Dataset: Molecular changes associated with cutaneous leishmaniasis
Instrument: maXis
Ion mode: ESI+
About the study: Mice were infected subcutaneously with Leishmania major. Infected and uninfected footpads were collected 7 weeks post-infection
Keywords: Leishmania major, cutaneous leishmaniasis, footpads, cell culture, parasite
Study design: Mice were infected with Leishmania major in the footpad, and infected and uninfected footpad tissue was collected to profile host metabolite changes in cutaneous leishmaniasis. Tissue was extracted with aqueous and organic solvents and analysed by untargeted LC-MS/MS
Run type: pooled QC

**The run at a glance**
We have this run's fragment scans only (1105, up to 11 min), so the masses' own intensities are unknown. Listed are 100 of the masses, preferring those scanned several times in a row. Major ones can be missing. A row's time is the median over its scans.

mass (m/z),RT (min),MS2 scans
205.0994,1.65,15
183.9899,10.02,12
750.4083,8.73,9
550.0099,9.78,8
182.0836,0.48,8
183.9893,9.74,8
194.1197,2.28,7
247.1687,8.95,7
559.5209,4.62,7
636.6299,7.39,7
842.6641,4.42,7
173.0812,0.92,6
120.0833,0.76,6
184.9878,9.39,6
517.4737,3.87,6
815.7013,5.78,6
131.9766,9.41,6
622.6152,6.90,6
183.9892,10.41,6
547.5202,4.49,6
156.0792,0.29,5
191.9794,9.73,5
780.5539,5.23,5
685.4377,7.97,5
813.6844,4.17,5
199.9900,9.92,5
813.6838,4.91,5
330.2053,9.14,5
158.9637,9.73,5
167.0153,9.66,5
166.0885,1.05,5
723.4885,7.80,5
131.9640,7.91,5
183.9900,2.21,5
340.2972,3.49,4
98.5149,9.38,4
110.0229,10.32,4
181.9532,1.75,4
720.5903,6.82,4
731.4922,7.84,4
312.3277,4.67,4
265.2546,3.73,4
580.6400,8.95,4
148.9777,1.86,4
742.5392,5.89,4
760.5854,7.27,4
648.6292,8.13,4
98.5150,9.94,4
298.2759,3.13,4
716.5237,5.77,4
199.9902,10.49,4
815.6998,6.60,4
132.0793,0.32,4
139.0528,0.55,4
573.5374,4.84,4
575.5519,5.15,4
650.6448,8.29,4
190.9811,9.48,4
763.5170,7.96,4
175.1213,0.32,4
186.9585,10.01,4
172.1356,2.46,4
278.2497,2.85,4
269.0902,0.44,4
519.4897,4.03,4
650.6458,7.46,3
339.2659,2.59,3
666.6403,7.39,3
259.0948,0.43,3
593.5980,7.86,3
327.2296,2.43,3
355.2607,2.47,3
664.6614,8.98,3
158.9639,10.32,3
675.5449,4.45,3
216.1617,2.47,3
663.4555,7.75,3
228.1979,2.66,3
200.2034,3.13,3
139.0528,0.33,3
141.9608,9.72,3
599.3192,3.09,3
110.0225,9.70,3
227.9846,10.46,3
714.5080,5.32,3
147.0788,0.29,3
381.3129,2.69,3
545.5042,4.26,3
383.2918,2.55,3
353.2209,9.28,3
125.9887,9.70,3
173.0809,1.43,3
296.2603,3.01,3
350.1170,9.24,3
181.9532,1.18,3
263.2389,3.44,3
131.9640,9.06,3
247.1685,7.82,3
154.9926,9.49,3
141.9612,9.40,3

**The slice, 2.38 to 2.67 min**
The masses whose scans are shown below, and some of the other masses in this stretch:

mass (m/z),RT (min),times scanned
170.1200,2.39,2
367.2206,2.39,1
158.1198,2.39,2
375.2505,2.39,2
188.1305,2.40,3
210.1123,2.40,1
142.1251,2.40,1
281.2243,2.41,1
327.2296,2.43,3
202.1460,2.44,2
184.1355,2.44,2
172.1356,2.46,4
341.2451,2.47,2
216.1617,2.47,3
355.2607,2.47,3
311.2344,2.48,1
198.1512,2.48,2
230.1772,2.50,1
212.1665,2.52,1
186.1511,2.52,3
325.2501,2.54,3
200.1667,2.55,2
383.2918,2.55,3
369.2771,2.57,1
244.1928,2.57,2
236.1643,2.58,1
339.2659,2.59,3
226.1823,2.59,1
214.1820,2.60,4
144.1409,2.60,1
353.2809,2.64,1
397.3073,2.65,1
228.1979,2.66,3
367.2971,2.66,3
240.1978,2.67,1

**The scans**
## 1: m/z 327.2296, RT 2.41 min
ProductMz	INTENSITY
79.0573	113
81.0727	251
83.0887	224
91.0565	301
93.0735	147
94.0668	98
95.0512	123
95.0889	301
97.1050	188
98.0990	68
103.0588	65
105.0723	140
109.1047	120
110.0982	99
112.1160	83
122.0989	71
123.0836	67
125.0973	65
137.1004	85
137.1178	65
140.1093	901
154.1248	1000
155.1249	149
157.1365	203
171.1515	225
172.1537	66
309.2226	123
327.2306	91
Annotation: Low-mass fragments fit 125.0973 C8H13O+. Formula: undetermined. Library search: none.

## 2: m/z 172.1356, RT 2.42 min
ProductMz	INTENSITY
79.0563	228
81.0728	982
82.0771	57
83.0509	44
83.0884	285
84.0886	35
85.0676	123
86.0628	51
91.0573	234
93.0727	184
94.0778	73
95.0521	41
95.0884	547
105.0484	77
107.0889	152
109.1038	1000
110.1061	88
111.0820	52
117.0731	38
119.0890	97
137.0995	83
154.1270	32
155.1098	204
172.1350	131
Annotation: Losses from the precursor: NH3 to 155.1098, C3H9NO2 to 81.0728. Low-mass fragments fit 111.0820 C7H11O+. Formula: undetermined. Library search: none.

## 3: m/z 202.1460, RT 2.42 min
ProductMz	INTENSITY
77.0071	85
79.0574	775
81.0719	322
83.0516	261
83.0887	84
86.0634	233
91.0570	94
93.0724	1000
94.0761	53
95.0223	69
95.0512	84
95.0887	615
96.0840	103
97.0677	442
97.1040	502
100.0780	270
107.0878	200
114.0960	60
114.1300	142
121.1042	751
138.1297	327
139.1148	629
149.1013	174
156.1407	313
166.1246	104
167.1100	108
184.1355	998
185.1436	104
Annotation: Losses from the precursor: H2O to 184.1355, H2O + NH3 to 167.1100, CH2O2 to 156.1407, CH2O2 + H2O to 138.1297. Formula: undetermined. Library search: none.

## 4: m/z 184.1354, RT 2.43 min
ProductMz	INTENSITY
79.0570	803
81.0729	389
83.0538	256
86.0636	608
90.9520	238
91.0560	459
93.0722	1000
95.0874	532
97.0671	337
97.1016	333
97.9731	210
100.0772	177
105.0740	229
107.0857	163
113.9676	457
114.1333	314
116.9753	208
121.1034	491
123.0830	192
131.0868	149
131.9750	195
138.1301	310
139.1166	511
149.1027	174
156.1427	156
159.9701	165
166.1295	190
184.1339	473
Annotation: Losses from the precursor: CH2O2 to 138.1301, C3H9NO2 to 93.0722. Low-mass fragments fit 97.1016 C7H13+. Formula: undetermined. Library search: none.

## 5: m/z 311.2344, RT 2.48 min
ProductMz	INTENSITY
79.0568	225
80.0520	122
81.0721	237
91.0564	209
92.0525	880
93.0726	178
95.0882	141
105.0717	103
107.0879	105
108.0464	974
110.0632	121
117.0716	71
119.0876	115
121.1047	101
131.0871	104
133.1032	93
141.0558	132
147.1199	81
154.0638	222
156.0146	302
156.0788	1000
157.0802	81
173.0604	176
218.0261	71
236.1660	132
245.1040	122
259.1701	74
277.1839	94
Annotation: Formula: undetermined. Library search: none.

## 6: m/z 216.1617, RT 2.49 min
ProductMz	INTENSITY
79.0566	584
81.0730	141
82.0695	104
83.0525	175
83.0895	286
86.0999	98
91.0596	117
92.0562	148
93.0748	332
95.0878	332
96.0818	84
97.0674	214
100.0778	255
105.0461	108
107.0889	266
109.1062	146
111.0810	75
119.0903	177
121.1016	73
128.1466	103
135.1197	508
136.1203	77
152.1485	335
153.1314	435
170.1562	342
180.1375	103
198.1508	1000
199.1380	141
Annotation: Losses from the precursor: H2O to 198.1508, CH2O2 to 170.1562. Low-mass fragments fit 96.0818 C6H10N+. Formula: undetermined. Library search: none.

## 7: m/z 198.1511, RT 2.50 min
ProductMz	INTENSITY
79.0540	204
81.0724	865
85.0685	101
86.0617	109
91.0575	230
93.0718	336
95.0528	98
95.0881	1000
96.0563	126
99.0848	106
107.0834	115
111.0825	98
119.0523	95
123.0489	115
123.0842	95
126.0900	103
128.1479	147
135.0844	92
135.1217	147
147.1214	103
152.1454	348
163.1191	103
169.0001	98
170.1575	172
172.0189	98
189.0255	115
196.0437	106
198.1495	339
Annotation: Losses from the precursor: CO to 170.1575, CH2O2 to 152.1454. Formula: undetermined. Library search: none.

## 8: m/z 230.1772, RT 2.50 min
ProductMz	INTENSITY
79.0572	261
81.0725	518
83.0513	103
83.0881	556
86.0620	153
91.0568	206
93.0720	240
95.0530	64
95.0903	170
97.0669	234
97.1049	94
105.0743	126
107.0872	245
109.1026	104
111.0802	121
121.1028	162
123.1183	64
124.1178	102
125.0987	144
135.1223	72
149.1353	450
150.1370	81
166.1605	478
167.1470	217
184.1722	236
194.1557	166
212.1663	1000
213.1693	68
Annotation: Losses from the precursor: H2O to 212.1663, 2 H2O to 194.1557, CH2O2 to 184.1722, CH2O2 + H2O to 166.1605. Ion formula probably C12H24NO3+. This scan alone may not settle the call. Much of the strong signal is not assigned to this ion.

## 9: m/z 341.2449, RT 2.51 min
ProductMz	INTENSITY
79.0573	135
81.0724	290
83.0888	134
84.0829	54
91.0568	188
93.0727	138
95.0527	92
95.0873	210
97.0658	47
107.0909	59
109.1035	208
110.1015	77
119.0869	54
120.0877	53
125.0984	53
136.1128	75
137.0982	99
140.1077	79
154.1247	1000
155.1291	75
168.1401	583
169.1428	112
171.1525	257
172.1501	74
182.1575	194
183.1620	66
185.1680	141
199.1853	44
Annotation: Ion formula probably C18H33N2O4+. This scan alone may not settle the call. Much of the strong signal is not assigned to this ion.

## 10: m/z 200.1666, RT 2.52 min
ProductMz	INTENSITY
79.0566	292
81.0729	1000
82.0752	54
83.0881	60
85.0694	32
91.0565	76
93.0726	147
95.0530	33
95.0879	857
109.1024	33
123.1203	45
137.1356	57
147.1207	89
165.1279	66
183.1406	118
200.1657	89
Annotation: Losses from the precursor: NH3 to 183.1406. Ion formula probably C11H22NO2+. Much of the strong signal is not assigned to this ion.

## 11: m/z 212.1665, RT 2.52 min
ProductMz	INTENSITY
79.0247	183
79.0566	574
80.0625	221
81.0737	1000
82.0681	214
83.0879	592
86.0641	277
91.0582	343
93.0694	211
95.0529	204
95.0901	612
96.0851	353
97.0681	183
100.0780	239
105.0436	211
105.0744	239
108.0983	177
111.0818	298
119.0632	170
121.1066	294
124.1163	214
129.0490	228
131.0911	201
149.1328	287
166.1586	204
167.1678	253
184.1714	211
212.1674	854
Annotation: Losses from the precursor: CO to 184.1714. Low-mass fragments fit 149.1328 C11H17+, 111.0818 C7H11O+. Formula: undetermined. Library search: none.

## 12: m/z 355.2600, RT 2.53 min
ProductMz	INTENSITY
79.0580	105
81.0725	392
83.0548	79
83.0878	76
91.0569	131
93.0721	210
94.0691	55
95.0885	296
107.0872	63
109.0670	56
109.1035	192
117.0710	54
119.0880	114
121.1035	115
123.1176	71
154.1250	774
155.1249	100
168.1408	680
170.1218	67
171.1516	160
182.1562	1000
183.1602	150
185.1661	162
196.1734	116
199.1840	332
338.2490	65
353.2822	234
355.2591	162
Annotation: Low-mass fragments fit 123.1176 C9H15+, 117.0710 C9H9+. Formula: undetermined. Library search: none.

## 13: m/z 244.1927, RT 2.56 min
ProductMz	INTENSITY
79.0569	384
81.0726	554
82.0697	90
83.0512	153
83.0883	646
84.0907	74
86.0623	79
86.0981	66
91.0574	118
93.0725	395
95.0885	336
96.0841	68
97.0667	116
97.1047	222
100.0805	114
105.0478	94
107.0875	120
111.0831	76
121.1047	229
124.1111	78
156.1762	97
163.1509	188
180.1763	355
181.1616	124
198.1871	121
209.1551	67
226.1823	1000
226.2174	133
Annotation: Losses from the precursor: H2O to 226.1823, CH2O2 to 198.1871, CH2O2 + H2O to 180.1763. Ion formula probably C13H26NO3+. This scan alone may not settle the call. Much of the strong signal is not assigned to this ion.

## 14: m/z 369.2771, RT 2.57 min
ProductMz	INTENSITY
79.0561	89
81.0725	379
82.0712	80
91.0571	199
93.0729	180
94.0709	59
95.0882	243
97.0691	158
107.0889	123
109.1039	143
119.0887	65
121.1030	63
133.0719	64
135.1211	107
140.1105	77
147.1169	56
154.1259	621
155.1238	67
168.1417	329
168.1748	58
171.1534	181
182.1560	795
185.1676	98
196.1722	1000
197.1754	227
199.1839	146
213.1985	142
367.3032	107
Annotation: Low-mass fragments fit 168.1748 C11H22N+, 147.1169 C11H15+. Formula: undetermined. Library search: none.

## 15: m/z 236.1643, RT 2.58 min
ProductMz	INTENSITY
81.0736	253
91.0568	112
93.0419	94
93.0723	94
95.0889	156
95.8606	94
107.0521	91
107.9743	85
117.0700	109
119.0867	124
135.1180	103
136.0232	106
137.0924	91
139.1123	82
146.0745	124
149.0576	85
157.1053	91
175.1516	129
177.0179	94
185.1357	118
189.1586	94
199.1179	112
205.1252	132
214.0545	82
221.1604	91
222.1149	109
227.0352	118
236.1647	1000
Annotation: Ion formula probably C14H22NO2+.

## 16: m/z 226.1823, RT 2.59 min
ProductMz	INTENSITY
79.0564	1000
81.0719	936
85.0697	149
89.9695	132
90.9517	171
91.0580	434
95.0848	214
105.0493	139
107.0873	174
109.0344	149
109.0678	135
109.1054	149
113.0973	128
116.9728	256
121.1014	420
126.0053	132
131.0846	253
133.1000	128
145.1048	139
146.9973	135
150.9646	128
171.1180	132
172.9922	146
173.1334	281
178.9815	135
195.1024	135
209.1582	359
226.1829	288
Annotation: Ion formula C13H24NO2+; adduct and structure open. This scan alone may not settle the call. Much of the strong signal is not assigned to this ion.

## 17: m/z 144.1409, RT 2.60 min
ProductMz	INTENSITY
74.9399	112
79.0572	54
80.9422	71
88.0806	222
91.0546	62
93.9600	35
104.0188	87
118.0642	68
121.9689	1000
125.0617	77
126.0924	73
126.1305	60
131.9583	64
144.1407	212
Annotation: Likely inorganic or metal-containing ion.

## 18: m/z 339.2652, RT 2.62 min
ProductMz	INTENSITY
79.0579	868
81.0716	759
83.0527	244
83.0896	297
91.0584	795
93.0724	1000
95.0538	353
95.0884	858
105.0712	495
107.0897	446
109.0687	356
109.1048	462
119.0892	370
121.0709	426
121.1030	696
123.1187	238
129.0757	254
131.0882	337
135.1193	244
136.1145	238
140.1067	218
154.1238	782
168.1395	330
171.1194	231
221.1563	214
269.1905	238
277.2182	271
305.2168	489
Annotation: Low-mass fragments fit 168.1395 C10H18NO+, 154.1238 C9H16NO+, 105.0712 C8H9+. Formula: undetermined. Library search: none.

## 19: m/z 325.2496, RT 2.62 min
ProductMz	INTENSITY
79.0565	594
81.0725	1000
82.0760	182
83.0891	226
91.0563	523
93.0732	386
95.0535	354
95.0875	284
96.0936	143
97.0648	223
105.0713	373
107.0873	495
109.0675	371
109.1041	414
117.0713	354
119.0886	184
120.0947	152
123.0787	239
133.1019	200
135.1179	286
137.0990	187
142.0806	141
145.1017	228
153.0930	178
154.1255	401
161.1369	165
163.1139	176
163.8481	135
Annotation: Ion formula probably C18H33N2O3+. This scan alone may not settle the call. Much of the strong signal is not assigned to this ion.

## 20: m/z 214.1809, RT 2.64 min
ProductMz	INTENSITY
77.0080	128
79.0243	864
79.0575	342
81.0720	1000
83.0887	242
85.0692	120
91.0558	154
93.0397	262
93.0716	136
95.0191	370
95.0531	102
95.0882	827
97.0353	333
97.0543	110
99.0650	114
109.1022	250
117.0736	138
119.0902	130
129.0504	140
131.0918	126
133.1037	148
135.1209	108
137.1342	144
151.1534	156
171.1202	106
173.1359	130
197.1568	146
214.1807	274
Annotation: C12H24NO2+; most likely C12H20O2 as [M+NH4]+. No structure assigned. Much of the strong signal is not assigned to this ion.

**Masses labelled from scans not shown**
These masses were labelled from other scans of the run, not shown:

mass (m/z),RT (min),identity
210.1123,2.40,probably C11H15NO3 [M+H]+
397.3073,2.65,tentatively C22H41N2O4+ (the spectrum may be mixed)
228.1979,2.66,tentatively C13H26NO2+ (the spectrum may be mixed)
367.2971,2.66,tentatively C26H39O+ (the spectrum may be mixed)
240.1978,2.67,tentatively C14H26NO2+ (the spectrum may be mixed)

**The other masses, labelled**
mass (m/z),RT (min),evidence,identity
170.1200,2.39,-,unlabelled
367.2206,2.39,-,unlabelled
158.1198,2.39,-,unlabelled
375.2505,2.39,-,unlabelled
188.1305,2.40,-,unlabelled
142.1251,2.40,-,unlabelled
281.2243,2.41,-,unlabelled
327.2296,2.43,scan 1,unlabelled
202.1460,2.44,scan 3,unlabelled
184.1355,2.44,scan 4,unlabelled
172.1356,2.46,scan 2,unlabelled
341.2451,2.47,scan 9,tentatively C18H33N2O4+ (the spectrum may be mixed)
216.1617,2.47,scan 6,unlabelled
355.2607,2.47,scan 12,unlabelled
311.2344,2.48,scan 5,unlabelled
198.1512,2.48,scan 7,unlabelled
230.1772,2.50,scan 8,tentatively C12H24NO3+ (the spectrum may be mixed)
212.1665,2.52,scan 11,unlabelled
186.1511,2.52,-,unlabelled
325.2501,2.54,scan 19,tentatively C18H33N2O3+ (the spectrum may be mixed)
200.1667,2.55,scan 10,tentatively C11H22NO2+ (the spectrum may be mixed)
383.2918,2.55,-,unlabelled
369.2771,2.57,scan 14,unlabelled
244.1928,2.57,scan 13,tentatively C13H26NO3+ (the spectrum may be mixed)
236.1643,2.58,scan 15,tentatively C14H22NO2+
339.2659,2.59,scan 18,unlabelled
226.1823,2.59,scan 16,probably C13H24NO2+ (the spectrum may be mixed)
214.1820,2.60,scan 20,probably C12H20O2 [M+NH4]+ (the spectrum may be mixed)
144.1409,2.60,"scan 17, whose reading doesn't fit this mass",unlabelled
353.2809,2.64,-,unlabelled